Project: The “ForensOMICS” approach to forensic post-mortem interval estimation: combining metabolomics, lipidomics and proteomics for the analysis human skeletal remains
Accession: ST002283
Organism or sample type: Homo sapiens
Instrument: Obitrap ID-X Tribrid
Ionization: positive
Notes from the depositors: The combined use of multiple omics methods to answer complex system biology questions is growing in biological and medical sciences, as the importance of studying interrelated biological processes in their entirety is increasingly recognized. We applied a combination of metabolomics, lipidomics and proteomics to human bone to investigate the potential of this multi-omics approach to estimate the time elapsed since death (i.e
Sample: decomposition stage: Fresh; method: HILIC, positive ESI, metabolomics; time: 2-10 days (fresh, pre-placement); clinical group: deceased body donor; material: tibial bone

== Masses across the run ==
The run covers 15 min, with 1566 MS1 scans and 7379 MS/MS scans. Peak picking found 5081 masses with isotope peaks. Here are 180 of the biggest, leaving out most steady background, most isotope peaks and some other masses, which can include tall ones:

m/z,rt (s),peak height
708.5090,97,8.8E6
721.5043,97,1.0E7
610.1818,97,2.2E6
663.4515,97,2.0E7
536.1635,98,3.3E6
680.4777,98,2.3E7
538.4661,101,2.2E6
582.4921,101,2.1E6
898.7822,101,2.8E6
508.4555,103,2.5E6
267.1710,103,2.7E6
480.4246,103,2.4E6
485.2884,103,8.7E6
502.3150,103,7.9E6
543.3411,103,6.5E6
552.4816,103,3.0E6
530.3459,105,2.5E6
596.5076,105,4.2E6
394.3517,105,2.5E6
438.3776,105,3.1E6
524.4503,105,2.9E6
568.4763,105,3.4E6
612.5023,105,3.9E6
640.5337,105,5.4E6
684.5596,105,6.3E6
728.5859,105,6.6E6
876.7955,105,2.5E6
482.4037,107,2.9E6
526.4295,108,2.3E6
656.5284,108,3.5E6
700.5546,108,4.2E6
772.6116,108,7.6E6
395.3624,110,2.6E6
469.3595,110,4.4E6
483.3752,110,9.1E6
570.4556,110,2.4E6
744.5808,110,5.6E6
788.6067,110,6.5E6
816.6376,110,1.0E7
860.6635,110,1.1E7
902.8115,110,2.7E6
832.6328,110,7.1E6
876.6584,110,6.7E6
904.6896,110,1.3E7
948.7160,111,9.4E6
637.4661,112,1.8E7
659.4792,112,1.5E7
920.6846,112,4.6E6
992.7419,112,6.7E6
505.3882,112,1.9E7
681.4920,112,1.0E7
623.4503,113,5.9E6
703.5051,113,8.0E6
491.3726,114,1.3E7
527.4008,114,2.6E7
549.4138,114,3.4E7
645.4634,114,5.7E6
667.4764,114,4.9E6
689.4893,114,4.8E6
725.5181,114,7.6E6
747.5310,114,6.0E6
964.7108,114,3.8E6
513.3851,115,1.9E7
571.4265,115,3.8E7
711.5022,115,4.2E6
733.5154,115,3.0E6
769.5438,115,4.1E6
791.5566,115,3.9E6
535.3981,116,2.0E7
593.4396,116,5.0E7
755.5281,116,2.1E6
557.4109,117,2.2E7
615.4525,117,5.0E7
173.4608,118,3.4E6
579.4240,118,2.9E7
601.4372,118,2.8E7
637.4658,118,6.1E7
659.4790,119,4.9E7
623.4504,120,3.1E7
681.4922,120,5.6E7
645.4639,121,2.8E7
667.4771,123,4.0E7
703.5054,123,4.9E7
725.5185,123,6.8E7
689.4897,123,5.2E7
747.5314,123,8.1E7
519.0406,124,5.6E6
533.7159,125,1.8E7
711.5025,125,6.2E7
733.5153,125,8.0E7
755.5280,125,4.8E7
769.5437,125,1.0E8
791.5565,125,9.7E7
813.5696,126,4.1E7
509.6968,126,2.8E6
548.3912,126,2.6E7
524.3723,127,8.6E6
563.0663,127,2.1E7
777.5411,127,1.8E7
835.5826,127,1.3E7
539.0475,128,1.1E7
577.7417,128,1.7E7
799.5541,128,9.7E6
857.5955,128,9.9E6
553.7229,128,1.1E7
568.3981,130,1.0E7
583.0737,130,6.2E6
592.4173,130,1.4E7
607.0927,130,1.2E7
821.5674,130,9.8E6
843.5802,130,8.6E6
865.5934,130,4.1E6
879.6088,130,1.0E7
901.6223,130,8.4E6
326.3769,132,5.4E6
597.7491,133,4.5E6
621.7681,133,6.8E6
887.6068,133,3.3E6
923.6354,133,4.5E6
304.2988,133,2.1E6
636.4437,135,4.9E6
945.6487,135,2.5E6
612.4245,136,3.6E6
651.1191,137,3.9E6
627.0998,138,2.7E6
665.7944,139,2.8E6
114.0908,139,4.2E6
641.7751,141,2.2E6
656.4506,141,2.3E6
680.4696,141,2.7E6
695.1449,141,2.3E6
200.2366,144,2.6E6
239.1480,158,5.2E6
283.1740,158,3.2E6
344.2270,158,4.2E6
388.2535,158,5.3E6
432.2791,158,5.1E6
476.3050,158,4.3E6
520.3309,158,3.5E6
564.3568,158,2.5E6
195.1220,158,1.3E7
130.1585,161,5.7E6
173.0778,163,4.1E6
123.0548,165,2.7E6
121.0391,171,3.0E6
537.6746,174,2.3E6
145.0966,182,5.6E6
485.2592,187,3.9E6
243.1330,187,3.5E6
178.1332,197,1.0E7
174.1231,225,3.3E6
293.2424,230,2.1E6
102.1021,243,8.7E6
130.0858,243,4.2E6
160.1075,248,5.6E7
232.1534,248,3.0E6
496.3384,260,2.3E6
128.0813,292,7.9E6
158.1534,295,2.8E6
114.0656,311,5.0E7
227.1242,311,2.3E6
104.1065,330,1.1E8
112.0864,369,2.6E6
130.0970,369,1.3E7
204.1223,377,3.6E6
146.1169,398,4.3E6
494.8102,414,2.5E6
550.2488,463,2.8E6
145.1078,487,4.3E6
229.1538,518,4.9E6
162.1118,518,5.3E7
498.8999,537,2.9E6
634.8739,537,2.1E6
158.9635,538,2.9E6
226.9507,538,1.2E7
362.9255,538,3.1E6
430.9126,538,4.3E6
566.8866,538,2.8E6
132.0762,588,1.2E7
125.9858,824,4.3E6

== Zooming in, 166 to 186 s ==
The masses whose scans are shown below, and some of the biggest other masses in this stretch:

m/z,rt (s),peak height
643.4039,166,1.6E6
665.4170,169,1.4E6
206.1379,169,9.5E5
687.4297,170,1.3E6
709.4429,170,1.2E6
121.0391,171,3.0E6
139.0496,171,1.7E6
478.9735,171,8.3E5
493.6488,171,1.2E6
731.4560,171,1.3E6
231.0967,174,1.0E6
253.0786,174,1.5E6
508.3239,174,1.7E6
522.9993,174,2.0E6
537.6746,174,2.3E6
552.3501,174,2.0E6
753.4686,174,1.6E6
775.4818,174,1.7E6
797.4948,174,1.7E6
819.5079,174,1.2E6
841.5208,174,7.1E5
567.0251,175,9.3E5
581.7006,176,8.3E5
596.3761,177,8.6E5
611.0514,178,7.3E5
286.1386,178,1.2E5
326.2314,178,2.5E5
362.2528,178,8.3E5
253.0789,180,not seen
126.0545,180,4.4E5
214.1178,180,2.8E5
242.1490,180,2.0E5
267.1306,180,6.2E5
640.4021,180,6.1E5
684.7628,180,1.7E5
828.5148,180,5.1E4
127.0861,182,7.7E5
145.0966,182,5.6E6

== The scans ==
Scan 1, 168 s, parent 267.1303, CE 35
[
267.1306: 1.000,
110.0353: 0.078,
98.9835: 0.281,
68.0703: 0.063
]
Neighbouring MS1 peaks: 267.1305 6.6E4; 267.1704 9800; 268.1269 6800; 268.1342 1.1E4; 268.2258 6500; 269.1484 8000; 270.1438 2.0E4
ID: Tentative composition C11H20N2NaO4+. This scan alone may not settle the call. Estimated probability 0.87.
Peaks: 267.1306 C11H20N2NaO4+ (precursor) | 110.0353 C6H6O2+•

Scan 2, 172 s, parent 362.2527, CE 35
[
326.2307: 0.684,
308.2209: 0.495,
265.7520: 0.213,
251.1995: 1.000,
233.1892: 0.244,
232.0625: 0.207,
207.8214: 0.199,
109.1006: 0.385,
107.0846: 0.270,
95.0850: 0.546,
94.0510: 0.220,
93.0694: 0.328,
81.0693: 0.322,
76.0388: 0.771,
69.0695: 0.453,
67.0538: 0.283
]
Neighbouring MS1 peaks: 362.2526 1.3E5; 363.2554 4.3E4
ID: Ion C18H36NO6+, likely [M+H]+ of C18H35NO6; structure open. Estimated probability 0.92.
Peaks: 326.2307 C18H32NO4+ (2 H2O lost) | 308.2209 C18H30NO3+ (3 H2O lost) | 251.1995 C16H27O2+ | 233.1892 C16H25O+ | 109.1006 C8H13+ | 107.0846 C8H11+ | 95.0850 C7H11+ | 93.0694 C7H9+ | 81.0693 C6H9+ | 76.0388 C2H6NO2+ | 69.0695 C5H9+ | 67.0538 C5H7+
Ranked candidates for C18H35NO6 [M+H]+: 19% O=C(O)CNC(=O)CCCCCCCC(O)C(O)CCCCCCO (in silico) | 81% not listed

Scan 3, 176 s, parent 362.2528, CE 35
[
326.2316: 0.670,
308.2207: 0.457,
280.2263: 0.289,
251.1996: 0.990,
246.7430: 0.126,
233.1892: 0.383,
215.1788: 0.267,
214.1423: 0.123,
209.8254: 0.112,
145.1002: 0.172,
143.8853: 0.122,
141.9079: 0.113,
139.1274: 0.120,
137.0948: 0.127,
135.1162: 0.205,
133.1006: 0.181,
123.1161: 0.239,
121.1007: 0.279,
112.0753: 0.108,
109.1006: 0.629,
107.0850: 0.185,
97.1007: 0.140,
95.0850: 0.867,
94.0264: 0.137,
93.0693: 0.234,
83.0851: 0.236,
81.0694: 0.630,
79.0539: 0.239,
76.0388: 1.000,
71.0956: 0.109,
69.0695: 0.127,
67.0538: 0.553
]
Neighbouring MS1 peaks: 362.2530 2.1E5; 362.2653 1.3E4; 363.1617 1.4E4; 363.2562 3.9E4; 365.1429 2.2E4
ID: Ion C18H36NO6+, likely [M+H]+ of C18H35NO6; structure open. Estimated probability 0.96.
Peaks: 326.2316 C18H32NO4+ (2 H2O lost) | 308.2207 C18H30NO3+ (3 H2O lost) | 280.2263 C17H30NO2+ | 251.1996 C16H27O2+ | 233.1892 C16H25O+ | 215.1788 C16H23+ | 214.1423 C11H20NO3+ | 145.1002 C11H13+ | 137.0948 C9H13O+ | 135.1162 C10H15+ | 133.1006 C10H13+ | 123.1161 C9H15+ | 121.1007 C9H13+ | 112.0753 C6H10NO+ | 109.1006 C8H13+ | 107.0850 C8H11+ | 97.1007 C7H13+ | 95.0850 C7H11+ | 93.0693 C7H9+ | 83.0851 C6H11+ | 81.0694 C6H9+ | 79.0539 C6H7+ | 76.0388 C2H6NO2+ | 69.0695 C5H9+ | 67.0538 C5H7+
Ranked candidates for C18H35NO6 [M+H]+: 16% O=C(O)CNC(=O)CCCCCCCC(O)C(O)CCCCCCO (in silico) | 84% not listed

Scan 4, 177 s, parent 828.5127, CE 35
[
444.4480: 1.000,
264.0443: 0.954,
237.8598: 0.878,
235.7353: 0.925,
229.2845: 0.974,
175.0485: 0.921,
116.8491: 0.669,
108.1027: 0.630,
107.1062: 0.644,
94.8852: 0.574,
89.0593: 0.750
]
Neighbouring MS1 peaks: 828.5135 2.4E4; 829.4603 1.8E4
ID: Tentative composition C36H78NO19+. This scan alone may not settle the call. Some main peaks are unassigned, so the spectrum may be mixed.

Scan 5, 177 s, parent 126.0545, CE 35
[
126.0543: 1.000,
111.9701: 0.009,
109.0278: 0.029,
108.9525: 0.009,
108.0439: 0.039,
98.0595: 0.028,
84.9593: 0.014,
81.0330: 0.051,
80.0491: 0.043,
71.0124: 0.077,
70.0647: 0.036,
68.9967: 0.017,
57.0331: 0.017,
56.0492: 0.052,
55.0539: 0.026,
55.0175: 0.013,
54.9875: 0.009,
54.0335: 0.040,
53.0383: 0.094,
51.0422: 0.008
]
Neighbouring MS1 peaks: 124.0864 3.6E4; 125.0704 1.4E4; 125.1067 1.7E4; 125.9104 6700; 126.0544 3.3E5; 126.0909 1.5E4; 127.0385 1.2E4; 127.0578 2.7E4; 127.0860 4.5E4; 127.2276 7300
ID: The ion is C6H8NO2+. Estimated probability 1.00.
Peaks: 126.0543 C6H8NO2+ (precursor) | 109.0278 C6H5O2+ (NH3 lost) | 108.0439 C6H6NO+ (H2O lost) | 98.0595 C5H8NO+ (CO lost) | 81.0330 C5H5O+ (CH3NO lost) | 80.0491 C5H6N+ (CH2O2 lost) | 71.0124 C3H3O2+ (C3H5N lost) | 70.0647 C4H8N+ (C2O2 lost) | 68.9967 C3HO2+ (C3H7N lost) | 57.0331 C3H5O+ (C3H3NO lost) | 56.0492 C3H6N+ (C3H2O2 lost) | 55.0539 C4H7+ (C2HNO2 lost) | 55.0175 C3H3O+ (C3H5NO lost) | 54.0335 C3H4N+ (C3H4O2 lost) | 53.0383 C4H5+ (C2H3NO2 lost)

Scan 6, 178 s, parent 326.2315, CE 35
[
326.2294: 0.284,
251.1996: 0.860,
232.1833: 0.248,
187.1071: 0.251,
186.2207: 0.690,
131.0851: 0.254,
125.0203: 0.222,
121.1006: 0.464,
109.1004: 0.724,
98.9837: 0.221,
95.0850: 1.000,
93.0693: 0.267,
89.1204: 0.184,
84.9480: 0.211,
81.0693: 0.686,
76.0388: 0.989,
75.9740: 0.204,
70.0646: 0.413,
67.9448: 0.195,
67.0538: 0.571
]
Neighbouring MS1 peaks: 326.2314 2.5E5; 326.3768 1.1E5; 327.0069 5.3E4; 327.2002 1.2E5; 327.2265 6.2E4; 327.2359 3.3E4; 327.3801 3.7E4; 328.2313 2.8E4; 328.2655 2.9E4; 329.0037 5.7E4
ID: Comes out with scan 2, whose fragments include this mass, so it may be a piece broken off in the ion source. From this scan alone: A weak lead: FA 16:2;O amide of glycine, C18H31NO4, [M+H]+. Estimated probability 0.52.
Peaks: 326.2294 C18H32NO4+ (precursor) | 251.1996 C16H27O2+ (C2H5NO2 lost) | 186.2207 C12H28N+ | 131.0851 C10H11+ | 121.1006 C9H13+ | 109.1004 C8H13+ | 95.0850 C7H11+ | 93.0693 C7H9+ | 81.0693 C6H9+ | 76.0388 C2H6NO2+ | 70.0646 C4H8N+ | 67.0538 C5H7+

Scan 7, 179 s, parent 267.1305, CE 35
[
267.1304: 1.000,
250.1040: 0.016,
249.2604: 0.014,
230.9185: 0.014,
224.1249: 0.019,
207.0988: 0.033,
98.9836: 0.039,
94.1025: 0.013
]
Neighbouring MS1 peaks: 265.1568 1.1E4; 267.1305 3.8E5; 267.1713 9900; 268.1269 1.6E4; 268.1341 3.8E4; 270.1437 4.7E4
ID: Tentative composition C11H20N2NaO4+. Estimated probability 0.67.
Peaks: 267.1304 C11H20N2NaO4+ (precursor) | 250.1040 C11H17NNaO4+ (NH3 lost) | 224.1249 C10H19NNaO3+ (HNCO lost) | 207.0988 C10H16NaO3+ (CH4N2O lost)
Ranked candidates for C11H20N2O4 [M+Na]+: 10% 10-(carbamoylamino)-10-oxodecanoic acid, NC(=O)NC(=O)CCCCCCCCC(=O)O | 90% not listed

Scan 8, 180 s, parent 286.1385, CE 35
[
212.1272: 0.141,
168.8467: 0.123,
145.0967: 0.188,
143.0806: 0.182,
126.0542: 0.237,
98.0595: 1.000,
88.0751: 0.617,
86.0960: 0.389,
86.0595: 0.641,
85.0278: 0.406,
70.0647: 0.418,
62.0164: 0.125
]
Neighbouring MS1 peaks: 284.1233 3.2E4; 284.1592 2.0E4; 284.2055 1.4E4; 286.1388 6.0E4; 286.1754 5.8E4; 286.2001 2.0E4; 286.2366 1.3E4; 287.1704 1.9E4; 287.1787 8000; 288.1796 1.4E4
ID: Tentative composition C12H20N3O5+. Estimated probability 0.83. Likely class: Carboxylic acids and derivatives. The spectrum may be mixed.
Peaks: 212.1272 C11H18NO3+ (CH2N2O2 lost) | 145.0967 C6H13N2O2+ | 143.0806 C6H11N2O2+ | 126.0542 C6H8NO2+ | 98.0595 C5H8NO+ | 88.0751 C4H10NO+ | 86.0960 C5H12N+ | 86.0595 C4H8NO+ | 85.0278 C4H5O2+ | 70.0647 C4H8N+
Ranked candidates for C12H19N3O5 [M+H]+: 9% Glycyl-prolyl-hydroxyproline, NCC(=O)N1CCCC1C(=O)N1CC(O)CC1C(=O)O | 3% NCC(=O)N1CC(O)CC1C(=O)N1CCCC1C(=O)O | 88% not listed

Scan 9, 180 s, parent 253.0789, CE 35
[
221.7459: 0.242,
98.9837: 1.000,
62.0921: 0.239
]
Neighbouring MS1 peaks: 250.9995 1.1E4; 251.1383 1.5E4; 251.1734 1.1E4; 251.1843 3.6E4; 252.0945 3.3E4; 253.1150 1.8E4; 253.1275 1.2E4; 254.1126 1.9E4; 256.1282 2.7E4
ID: Ion C9H14N2NaO5+, likely [M+Na]+ of C9H14N2O5; structure open. Estimated probability 0.91. Likely class: Carboxylic acids and derivatives. Another ion of the same compound would help confirm this.

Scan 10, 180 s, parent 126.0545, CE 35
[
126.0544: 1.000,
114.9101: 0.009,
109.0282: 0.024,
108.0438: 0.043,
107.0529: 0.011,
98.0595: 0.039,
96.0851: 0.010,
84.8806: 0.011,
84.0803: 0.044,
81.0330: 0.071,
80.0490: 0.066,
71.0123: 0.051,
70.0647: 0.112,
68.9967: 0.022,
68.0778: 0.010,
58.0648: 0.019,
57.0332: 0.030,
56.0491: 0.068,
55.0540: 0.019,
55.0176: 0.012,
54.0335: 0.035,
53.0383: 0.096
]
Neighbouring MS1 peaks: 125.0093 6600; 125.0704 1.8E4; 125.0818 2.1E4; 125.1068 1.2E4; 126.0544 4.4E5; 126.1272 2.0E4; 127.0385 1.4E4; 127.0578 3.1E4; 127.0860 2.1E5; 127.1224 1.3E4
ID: The ion is C6H8NO2+. Estimated probability 1.00.
Peaks: 126.0544 C6H8NO2+ (precursor) | 109.0282 C6H5O2+ (NH3 lost) | 108.0438 C6H6NO+ (H2O lost) | 98.0595 C5H8NO+ (CO lost) | 81.0330 C5H5O+ (CH3NO lost) | 80.0490 C5H6N+ (CH2O2 lost) | 71.0123 C3H3O2+ (C3H5N lost) | 70.0647 C4H8N+ (C2O2 lost) | 68.9967 C3HO2+ (C3H7N lost) | 57.0332 C3H5O+ (C3H3NO lost) | 56.0491 C3H6N+ (C3H2O2 lost) | 55.0540 C4H7+ (C2HNO2 lost) | 55.0176 C3H3O+ (C3H5NO lost) | 54.0335 C3H4N+ (C3H4O2 lost) | 53.0383 C4H5+ (C2H3NO2 lost)

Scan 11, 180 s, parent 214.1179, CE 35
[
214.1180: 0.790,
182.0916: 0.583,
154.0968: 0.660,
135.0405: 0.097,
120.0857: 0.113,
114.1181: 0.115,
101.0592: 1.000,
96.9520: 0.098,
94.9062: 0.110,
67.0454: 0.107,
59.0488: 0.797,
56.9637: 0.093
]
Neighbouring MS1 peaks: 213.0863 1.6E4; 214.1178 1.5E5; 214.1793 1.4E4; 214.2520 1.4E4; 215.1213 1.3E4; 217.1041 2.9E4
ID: Ion C9H16N3O3+, likely [M+H]+ of C9H15N3O3; structure open. Estimated probability 0.95.
Peaks: 214.1180 C9H16N3O3+ (precursor) | 182.0916 C8H12N3O2+ (CH4O lost) | 154.0968 C7H12N3O+ (C2H4O2 lost) | 101.0592 C5H9O2+ | 59.0488 C3H7O+

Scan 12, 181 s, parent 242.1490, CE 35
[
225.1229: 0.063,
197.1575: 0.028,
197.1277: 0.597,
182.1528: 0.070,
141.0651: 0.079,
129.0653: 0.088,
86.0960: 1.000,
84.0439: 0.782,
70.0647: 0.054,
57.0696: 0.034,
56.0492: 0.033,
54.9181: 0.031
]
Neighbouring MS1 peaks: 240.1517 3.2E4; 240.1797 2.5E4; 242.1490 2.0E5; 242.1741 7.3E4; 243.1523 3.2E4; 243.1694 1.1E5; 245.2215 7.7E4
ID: Tentatively CC(C)CC1NC(=O)C(CCC(N)=O)NC1=O or a related isomer (C11H19N3O3, [M+H]+). Estimated probability 0.63. Likely class: Carboxylic acids and derivatives.
Peaks: 225.1229 C11H17N2O3+ (NH3 lost) | 197.1277 C10H17N2O2+ (CH3NO lost) | 141.0651 C6H9N2O2+ | 129.0653 C5H9N2O2+ | 86.0960 C5H12N+ | 84.0439 C4H6NO+ | 70.0647 C4H8N+

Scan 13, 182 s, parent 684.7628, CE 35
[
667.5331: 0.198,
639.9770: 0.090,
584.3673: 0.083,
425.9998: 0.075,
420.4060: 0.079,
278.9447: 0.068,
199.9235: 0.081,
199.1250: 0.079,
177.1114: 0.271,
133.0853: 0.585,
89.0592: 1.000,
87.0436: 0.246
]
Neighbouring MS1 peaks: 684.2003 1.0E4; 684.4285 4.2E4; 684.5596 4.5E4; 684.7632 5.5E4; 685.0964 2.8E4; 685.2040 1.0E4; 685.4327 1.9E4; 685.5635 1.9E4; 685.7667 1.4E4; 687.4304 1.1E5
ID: Not annotated. The spectrum may be mixed.

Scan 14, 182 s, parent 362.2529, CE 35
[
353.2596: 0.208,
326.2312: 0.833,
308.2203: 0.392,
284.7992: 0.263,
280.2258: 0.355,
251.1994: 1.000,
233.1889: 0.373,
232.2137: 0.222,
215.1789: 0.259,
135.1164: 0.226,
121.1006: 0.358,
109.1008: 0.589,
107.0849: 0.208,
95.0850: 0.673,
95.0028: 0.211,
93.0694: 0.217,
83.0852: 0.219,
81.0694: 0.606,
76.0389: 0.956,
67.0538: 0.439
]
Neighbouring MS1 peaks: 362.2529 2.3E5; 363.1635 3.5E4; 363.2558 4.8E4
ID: Ion C18H36NO6+, likely [M+H]+ of C18H35NO6; structure open. Estimated probability 0.93.
Peaks: 326.2312 C18H32NO4+ (2 H2O lost) | 308.2203 C18H30NO3+ (3 H2O lost) | 280.2258 C17H30NO2+ | 251.1994 C16H27O2+ | 233.1889 C16H25O+ | 215.1789 C16H23+ | 135.1164 C10H15+ | 121.1006 C9H13+ | 109.1008 C8H13+ | 107.0849 C8H11+ | 95.0850 C7H11+ | 93.0694 C7H9+ | 83.0852 C6H11+ | 81.0694 C6H9+ | 76.0389 C2H6NO2+ | 67.0538 C5H7+
Ranked candidates for C18H35NO6 [M+H]+: 19% O=C(O)CNC(=O)CCCCCCCC(O)C(O)CCCCCCO (in silico) | 81% not listed

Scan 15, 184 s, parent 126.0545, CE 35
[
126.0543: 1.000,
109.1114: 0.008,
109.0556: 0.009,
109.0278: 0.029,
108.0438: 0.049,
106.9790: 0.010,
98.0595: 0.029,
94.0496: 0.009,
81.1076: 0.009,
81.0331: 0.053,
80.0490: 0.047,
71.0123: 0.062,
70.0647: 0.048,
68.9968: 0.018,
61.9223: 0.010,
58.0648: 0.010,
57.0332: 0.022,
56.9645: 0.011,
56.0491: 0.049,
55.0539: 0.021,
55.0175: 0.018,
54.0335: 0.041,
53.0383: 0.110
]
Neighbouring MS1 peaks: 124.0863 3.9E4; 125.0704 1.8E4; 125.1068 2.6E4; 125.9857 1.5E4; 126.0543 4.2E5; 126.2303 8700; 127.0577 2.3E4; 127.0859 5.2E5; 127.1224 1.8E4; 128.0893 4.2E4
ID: The ion is C6H8NO2+. Estimated probability 1.00.
Peaks: 126.0543 C6H8NO2+ (precursor) | 109.0278 C6H5O2+ (NH3 lost) | 108.0438 C6H6NO+ (H2O lost) | 98.0595 C5H8NO+ (CO lost) | 81.0331 C5H5O+ (CH3NO lost) | 80.0490 C5H6N+ (CH2O2 lost) | 71.0123 C3H3O2+ (C3H5N lost) | 70.0647 C4H8N+ (C2O2 lost) | 68.9968 C3HO2+ (C3H7N lost) | 57.0332 C3H5O+ (C3H3NO lost) | 56.0491 C3H6N+ (C3H2O2 lost) | 55.0539 C4H7+ (C2HNO2 lost) | 55.0175 C3H3O+ (C3H5NO lost) | 54.0335 C3H4N+ (C3H4O2 lost) | 53.0383 C4H5+ (C2H3NO2 lost)

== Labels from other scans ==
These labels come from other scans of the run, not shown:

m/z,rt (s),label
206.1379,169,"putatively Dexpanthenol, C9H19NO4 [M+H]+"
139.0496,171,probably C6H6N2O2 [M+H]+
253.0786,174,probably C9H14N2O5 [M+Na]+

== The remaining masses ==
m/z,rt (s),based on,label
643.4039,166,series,"likely an ethoxylated polymer, in a series 44.026 Da apart in neutral mass"
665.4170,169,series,"likely an ethoxylated polymer, in a series 44.026 Da apart in neutral mass"
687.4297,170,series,"likely an ethoxylated polymer, in a series 44.026 Da apart in neutral mass"
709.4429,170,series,"likely an ethoxylated polymer, in a series 44.026 Da apart in neutral mass"
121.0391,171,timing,probably [M+H-H2O]+ of the molecule that gives 139.0496 (C6H6N2O2)
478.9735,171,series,"likely an ethoxylated polymer, in a series 44.026 Da apart in neutral mass"
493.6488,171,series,"likely an ethoxylated polymer, in a series 44.026 Da apart in neutral mass"
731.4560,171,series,"likely an ethoxylated polymer, in a series 44.026 Da apart in neutral mass"
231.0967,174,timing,probably [M+H]+ of the molecule that gives 253.0786 (C9H14N2O5)
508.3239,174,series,"likely an ethoxylated polymer, in a series 44.026 Da apart in neutral mass"
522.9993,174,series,"likely an ethoxylated polymer, in a series 44.026 Da apart in neutral mass"
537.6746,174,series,"likely an ethoxylated polymer, in a series 44.026 Da apart in neutral mass"
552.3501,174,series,"likely an ethoxylated polymer, in a series 44.026 Da apart in neutral mass"
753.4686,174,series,"likely an ethoxylated polymer, in a series 44.026 Da apart in neutral mass"
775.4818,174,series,"likely an ethoxylated polymer, in a series 44.026 Da apart in neutral mass"
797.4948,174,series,"likely an ethoxylated polymer, in a series 44.026 Da apart in neutral mass"
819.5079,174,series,"likely an ethoxylated polymer, in a series 44.026 Da apart in neutral mass"
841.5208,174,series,"likely an ethoxylated polymer, in a series 44.026 Da apart in neutral mass"
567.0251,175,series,"likely an ethoxylated polymer, in a series 44.026 Da apart in neutral mass"
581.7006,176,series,"likely an ethoxylated polymer, in a series 44.026 Da apart in neutral mass"
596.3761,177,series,"likely an ethoxylated polymer, in a series 44.026 Da apart in neutral mass"
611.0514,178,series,"likely an ethoxylated polymer, in a series 44.026 Da apart in neutral mass"
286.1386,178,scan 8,tentatively C12H20N3O5+ (the spectrum may be mixed)
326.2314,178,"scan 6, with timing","tentatively FA 16:2;O amide of glycine, C18H31NO4 [M+H]+, though it may just be an in-source fragment of the molecule that gives 362.2528 (C18H35NO6)"
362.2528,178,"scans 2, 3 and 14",probably C18H35NO6 [M+H]+
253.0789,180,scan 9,"probably C9H14N2O5 [M+Na]+ (not in the survey scan, so doubtful)"
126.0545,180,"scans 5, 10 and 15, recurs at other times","C6H8NO2+ (perhaps background, or a peak's tail)"
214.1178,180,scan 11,probably C9H15N3O3 [M+H]+
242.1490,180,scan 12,"tentatively CC(C)CC1NC(=O)C(CCC(N)=O)NC1=O or an isomer, C11H19N3O3 [M+H]+"
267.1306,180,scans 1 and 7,tentatively C11H20N2NaO4+
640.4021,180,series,"likely an ethoxylated polymer, in a series 44.026 Da apart in neutral mass"
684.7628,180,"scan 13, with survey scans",probably an isotope peak of 684.4283
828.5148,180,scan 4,tentatively C36H78NO19+ (the spectrum may be mixed)
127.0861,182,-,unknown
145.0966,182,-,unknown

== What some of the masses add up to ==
- At 171 s, 2 masses probably come from one molecule, C6H6N2O2: 139.0496 [M+H]+ and 121.0391 [M+H-H2O]+.
- At 174 s, 2 masses probably come from one molecule, C9H14N2O5: 253.0786 [M+Na]+ and 231.0967 [M+H]+.